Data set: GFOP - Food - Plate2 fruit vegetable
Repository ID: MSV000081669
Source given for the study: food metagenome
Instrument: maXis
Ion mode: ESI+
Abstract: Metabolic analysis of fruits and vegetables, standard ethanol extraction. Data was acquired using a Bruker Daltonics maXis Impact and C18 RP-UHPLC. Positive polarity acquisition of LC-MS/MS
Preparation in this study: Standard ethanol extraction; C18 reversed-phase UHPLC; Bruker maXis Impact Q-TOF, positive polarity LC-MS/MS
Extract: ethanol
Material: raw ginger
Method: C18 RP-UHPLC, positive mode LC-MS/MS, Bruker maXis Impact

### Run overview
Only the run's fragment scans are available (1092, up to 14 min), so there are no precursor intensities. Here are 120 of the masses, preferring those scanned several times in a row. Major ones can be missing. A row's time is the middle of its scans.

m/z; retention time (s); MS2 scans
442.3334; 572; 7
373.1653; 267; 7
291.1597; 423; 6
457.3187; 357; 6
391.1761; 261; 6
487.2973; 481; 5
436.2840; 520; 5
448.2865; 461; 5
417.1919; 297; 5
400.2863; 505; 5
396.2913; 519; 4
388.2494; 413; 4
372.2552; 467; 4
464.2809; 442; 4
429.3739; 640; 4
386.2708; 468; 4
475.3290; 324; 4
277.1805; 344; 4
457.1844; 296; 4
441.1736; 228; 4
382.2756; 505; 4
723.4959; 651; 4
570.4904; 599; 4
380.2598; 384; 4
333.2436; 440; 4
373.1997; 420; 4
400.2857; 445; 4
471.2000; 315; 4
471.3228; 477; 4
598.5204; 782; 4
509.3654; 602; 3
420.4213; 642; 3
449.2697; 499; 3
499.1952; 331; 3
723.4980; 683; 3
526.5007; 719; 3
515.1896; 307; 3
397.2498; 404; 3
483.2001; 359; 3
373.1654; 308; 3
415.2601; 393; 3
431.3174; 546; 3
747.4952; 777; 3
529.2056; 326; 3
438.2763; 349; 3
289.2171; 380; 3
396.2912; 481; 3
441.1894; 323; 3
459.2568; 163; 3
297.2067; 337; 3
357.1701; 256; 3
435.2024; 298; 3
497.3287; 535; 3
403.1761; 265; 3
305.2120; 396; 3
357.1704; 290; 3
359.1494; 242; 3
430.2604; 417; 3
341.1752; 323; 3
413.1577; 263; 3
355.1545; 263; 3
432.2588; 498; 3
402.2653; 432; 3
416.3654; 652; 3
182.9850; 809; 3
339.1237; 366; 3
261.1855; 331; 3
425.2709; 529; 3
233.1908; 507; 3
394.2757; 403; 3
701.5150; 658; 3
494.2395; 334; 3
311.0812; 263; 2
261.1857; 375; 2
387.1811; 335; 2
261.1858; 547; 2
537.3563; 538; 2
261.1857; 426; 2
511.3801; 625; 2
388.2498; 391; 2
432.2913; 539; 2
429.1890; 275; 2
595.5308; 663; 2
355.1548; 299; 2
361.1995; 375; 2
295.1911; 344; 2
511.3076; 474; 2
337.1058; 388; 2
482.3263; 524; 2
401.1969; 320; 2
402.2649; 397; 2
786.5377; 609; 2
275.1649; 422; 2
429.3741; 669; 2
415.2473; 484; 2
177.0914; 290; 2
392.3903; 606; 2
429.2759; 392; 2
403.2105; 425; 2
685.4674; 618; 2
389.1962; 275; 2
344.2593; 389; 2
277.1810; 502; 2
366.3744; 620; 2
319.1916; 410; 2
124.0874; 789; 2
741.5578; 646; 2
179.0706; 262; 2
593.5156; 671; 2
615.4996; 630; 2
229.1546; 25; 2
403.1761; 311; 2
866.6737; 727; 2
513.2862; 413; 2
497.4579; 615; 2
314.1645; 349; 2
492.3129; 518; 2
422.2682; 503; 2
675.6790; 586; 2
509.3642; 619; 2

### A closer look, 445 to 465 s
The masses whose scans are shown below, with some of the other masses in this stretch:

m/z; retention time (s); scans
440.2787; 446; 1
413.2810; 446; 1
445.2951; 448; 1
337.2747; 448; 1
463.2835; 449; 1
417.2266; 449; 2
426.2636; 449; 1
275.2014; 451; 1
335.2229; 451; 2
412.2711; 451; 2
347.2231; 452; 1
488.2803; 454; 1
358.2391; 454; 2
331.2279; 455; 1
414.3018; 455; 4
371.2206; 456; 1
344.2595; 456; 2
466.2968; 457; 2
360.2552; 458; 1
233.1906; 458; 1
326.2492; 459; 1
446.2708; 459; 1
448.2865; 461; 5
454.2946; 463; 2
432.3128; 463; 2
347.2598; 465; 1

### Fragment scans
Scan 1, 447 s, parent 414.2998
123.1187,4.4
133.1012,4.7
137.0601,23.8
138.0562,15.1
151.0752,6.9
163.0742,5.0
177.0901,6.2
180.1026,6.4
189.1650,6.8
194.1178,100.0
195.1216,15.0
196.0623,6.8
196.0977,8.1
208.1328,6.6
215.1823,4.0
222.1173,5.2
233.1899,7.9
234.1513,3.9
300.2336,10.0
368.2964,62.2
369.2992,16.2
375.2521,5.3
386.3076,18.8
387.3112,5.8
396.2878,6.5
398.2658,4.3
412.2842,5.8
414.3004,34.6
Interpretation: Ion formula C26H40NO3+; adduct and structure open. Estimated probability 0.99.

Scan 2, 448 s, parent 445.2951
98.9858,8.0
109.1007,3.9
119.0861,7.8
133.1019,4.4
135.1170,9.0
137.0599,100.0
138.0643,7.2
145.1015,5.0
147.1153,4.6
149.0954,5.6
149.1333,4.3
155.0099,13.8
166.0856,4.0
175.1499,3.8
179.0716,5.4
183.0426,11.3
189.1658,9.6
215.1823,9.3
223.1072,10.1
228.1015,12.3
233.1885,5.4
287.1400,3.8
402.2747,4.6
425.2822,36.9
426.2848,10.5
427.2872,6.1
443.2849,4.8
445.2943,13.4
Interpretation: Best ion formula, uncertain: C27H41O5+. Estimated probability 0.63.
Candidates for C27H40O5 [M+H]+, with the chance of each:
CC(=CCCC(C)=CCCC(C)(O)CCc1cc(O)cc(C)c1O)CCC=C(C)C(=O)O, p=0.14
other, p=0.86

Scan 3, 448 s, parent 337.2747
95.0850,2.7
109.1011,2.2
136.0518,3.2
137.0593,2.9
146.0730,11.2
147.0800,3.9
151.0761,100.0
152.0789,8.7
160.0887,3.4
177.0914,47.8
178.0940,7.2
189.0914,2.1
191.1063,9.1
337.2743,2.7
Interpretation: C21H37O3+; most likely C21H36O3 as [M+H]+. No structure assigned. Estimated probability 0.90.

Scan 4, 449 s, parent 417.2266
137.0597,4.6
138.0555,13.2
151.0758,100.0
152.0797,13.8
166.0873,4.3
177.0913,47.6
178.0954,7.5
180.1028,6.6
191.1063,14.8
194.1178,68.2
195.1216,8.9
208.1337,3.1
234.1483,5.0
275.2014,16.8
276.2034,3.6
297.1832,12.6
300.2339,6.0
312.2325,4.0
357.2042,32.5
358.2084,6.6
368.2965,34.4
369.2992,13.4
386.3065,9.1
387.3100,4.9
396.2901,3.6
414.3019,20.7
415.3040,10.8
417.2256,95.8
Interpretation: Neutral losses: C2H4O2 to 357.2042. Tentatively CCCCCC(CC(CCc1ccc(OC)c(OC)c1)OC(C)=O)OC(C)=O or a related isomer (C22H34O6, [M+Na]+). Another ion of the same compound would help confirm this. Estimated probability 0.69.

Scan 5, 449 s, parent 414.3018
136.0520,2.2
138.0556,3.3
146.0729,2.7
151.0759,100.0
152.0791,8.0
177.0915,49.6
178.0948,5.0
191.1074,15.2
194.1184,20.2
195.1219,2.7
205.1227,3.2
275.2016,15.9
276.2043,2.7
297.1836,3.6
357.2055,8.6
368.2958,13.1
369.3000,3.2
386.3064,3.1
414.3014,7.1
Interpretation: Peaks explained: 177.0915 C11H13O2+, 151.0759 C9H11O2+. Best ion formula, uncertain: C26H40NO3+. Estimated probability 0.89.

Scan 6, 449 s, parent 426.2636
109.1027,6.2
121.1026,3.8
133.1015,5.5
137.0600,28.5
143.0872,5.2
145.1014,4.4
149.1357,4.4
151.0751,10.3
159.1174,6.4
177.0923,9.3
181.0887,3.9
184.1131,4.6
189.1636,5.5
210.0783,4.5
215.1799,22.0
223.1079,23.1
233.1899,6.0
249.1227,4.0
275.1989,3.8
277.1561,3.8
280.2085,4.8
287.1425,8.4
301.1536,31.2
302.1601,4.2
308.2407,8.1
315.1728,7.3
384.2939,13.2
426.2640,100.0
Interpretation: Fragments with one fitting formula: 159.1174 C12H15+, 145.1014 C11H13+, 133.1015 C10H13+.

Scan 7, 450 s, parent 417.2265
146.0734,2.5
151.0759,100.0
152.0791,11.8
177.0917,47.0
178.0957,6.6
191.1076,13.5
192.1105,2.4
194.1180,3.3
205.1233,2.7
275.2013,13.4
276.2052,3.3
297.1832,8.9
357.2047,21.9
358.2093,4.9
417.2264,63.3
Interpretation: Neutral losses: C2H4O2 to 357.2047. Peaks explained: 357.2047 C20H30NaO4+, 297.1832 C18H26NaO2+, 275.2013 C18H27O2+, 191.1076 C12H15O2+, 177.0917 C11H13O2+, 151.0759 C9H11O2+. Likely CCCCCC(CC(CCc1ccc(OC)c(OC)c1)OC(C)=O)OC(C)=O or a close isomer (C22H34O6, [M+Na]+). Estimated probability 0.72. Class: Fatty Acyls.

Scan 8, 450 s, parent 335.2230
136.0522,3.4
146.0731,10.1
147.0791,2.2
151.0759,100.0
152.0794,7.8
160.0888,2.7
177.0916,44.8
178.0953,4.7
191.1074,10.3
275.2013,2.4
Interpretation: Ion formula C20H31O4+; adduct and structure open. Estimated probability 1.00.

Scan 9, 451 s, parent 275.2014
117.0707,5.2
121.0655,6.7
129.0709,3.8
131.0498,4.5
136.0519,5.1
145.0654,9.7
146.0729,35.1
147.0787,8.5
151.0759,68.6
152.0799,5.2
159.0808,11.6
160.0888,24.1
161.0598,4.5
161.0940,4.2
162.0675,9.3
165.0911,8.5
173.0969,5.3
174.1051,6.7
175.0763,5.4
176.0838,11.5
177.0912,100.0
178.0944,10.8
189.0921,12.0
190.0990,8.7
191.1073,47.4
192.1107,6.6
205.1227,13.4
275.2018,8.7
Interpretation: Ion formula C18H27O2+; adduct and structure open. Estimated probability 0.99.
Candidates for C18H28O3 [M+H-H2O]+, with the chance of each:
CCCCCCCC(O)C=Cc1ccc(OC)c(OC)c1 (in silico), p=0.10
other, p=0.90

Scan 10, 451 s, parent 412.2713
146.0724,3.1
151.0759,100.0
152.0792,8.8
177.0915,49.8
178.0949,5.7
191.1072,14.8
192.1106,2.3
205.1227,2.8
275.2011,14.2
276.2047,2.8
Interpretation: Comes out with scan 7, and together they fit one molecule, C22H34O6, as [M+Na]+ there and [M+NH4]+ here. Likely CCCCCC(CC(CCc1ccc(OC)c(OC)c1)OC(C)=O)OC(C)=O or a close isomer (C22H34O6, [M+NH4]+). Estimated probability 0.76. Class: Fatty Acyls.

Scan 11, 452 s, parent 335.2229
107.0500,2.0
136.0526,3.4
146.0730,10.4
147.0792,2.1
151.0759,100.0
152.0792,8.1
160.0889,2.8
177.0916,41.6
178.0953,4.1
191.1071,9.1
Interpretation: Fragment formulas: 191.1071 C12H15O2+, 177.0916 C11H13O2+, 151.0759 C9H11O2+. Ion formula C20H31O4+; adduct and structure open. Estimated probability 1.00.

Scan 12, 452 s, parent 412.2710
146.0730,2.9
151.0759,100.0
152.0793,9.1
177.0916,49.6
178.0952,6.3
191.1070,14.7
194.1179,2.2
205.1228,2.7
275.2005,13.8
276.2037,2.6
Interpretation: Appears at about the same time as scan 7, and the two masses fit one molecule, C22H34O6, as [M+Na]+ there and [M+NH4]+ here. Fragments: 177.0916 C11H13O2+, 151.0759 C9H11O2+. Likely CCCCCC(CC(CCc1ccc(OC)c(OC)c1)OC(C)=O)OC(C)=O or a close isomer (C22H34O6, [M+NH4]+). Estimated probability 0.76. Class: Fatty Acyls.

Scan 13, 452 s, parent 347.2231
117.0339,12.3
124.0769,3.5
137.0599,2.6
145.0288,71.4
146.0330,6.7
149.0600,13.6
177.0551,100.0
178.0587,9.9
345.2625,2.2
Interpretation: Assigned ions: 177.0551 C10H9O3+, 149.0600 C9H9O2+, 145.0288 C9H5O2+. Tentatively CCCCCCCCCC(=O)C=C(O)C=Cc1ccc(O)c(OC)c1 or a related isomer (C21H30O4, [M+H]+). Estimated probability 0.51.
Candidates for C21H30O4 [M+H]+, with the chance of each:
CCCCCCCCCC(=O)C=C(O)C=Cc1ccc(O)c(OC)c1, p=0.42
other, p=0.58

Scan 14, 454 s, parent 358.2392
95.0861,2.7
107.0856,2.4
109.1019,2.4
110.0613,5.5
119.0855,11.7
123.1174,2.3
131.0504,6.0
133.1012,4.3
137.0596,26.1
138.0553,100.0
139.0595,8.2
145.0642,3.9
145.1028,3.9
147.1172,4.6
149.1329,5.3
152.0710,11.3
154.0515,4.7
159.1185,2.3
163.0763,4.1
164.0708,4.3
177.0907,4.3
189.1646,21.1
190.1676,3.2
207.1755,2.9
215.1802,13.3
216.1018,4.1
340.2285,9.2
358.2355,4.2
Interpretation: Fragments: 215.1802 C16H23+, 189.1646 C14H21+, 138.0553 C7H8NO2+. C22H32NO3+; most likely C22H31NO3 as [M+H]+. No structure assigned. Estimated probability 0.85.

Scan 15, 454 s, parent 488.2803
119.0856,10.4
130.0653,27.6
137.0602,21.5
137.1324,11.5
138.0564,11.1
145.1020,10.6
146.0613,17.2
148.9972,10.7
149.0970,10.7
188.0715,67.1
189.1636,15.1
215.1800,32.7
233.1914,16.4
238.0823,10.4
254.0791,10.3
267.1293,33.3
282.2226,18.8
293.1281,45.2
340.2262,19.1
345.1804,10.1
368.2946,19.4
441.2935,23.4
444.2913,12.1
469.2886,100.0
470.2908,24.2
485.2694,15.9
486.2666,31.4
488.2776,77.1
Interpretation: Neutral losses: CO2 to 444.2913. Best ion formula, uncertain: C29H39NNaO4+. Another ion of the same compound would help confirm this.

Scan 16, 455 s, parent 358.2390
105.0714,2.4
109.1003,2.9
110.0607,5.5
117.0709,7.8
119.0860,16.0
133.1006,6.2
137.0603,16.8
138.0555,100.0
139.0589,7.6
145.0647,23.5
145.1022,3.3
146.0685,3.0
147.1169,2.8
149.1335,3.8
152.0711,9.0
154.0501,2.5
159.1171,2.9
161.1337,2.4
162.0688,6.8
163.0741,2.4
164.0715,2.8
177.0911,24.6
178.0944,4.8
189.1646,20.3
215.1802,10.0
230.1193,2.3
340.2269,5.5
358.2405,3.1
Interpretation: C22H32NO3+; most likely C22H31NO3 as [M+H]+. No structure assigned. Estimated probability 0.84.

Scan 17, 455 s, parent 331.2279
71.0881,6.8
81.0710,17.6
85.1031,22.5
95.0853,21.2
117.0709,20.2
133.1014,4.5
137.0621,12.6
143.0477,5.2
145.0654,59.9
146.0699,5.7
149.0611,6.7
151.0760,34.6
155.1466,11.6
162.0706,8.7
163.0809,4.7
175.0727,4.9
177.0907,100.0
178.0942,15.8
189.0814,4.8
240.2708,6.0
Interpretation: Fragments with one fitting formula: 151.0760 C9H11O2+, 117.0709 C9H9+, 95.0853 C7H11+. Formula candidates: C21H31O3+ 0.77.

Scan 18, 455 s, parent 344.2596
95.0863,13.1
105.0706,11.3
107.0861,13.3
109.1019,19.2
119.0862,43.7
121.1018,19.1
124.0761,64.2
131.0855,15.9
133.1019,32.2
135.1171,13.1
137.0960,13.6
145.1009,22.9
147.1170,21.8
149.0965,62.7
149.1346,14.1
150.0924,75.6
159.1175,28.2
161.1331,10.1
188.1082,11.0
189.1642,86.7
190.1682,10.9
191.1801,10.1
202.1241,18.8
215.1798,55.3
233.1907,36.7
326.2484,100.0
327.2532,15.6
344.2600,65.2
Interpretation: Peaks explained: 326.2484 C22H32NO+, 215.1798 C16H23+, 189.1642 C14H21+, 150.0924 C9H12NO+, 149.0965 C10H13O+, 124.0761 C7H10NO+. Ion formula C22H34NO2+; adduct and structure open. Estimated probability 0.99.

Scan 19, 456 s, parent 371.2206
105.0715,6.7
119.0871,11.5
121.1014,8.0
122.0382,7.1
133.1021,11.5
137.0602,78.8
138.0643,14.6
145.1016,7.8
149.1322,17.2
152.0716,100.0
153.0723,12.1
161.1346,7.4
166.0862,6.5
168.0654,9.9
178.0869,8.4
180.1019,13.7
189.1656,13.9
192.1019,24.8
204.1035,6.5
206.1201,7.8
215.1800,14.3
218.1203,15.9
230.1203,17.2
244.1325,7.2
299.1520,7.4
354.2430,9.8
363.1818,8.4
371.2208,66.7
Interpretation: Fragments with one fitting formula: 152.0716 C8H10NO2+, 149.1322 C11H17+, 145.1016 C11H13+, 133.1021 C10H13+, 121.1014 C9H13+.

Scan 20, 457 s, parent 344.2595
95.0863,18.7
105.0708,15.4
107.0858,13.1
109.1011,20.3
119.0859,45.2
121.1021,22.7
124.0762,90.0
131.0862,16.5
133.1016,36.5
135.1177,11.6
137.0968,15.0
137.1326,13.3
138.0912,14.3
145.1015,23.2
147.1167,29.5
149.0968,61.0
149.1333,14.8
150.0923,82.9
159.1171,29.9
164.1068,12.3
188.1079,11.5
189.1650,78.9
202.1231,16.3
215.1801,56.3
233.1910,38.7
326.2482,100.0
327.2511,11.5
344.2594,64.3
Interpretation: Ion formula C22H34NO2+; adduct and structure open. Estimated probability 0.99.

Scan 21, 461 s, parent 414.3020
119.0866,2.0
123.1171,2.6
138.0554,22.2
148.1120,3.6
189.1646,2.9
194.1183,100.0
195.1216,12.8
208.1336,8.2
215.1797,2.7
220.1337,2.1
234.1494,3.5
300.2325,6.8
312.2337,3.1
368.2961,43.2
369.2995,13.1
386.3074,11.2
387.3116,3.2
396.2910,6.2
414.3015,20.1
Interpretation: Ion formula C26H40NO3+; adduct and structure open. Estimated probability 0.99.

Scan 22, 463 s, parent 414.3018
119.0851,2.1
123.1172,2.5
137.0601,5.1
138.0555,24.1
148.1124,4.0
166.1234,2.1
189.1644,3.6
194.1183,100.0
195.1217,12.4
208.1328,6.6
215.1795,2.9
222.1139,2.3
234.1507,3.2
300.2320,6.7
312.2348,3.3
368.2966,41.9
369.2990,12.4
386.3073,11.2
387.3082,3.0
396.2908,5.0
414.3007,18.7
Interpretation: Fragments: 368.2966 C25H38NO+, 194.1183 C11H16NO2+. Ion formula C26H40NO3+; adduct and structure open. Estimated probability 0.99.

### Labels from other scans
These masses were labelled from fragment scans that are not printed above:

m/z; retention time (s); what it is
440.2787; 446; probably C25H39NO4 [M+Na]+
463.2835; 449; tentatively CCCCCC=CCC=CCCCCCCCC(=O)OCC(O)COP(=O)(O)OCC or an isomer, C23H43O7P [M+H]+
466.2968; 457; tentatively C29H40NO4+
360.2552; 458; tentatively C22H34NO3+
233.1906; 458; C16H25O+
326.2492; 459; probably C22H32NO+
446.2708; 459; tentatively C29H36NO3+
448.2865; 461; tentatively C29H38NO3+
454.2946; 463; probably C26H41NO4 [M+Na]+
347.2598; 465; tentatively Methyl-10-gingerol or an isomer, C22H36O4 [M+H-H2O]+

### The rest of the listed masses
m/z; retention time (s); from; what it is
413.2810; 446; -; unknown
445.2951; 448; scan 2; tentatively C27H41O5+
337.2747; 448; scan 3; probably C21H36O3 [M+H]+
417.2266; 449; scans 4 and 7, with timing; probably [M+Na]+ of the molecule that gives 412.2711 (likely CCCCCC(CC(CCc1ccc(OC)c(OC)c1)OC(C)=O)OC(C)=O or an isomer)
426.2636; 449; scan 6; unknown
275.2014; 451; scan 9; C18H27O2+
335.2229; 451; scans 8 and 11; C20H31O4+
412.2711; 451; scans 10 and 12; likely CCCCCC(CC(CCc1ccc(OC)c(OC)c1)OC(C)=O)OC(C)=O or an isomer, C22H34O6 [M+NH4]+
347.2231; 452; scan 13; tentatively CCCCCCCCCC(=O)C=C(O)C=Cc1ccc(O)c(OC)c1 or an isomer, C21H30O4 [M+H]+
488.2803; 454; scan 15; tentatively C29H39NNaO4+
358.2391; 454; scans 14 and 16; probably C22H31NO3 [M+H]+
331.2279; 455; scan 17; unknown
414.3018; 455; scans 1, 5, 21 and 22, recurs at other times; C26H40NO3+ (perhaps background, or a peak's tail)
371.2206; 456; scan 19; unknown
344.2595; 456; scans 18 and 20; C22H34NO2+
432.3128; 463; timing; probably [M+H]+ of the molecule that gives 454.2946 (C26H41NO4)

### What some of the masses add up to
- At 451 s, 2 masses probably come from one molecule, likely CCCCCC(CC(CCc1ccc(OC)c(OC)c1)OC(C)=O)OC(C)=O or an isomer (C22H34O6): 412.2711 [M+NH4]+ and 417.2266 [M+Na]+.
- At 463 s, 2 masses probably come from one molecule, C26H41NO4: 454.2946 [M+Na]+ and 432.3128 [M+H]+.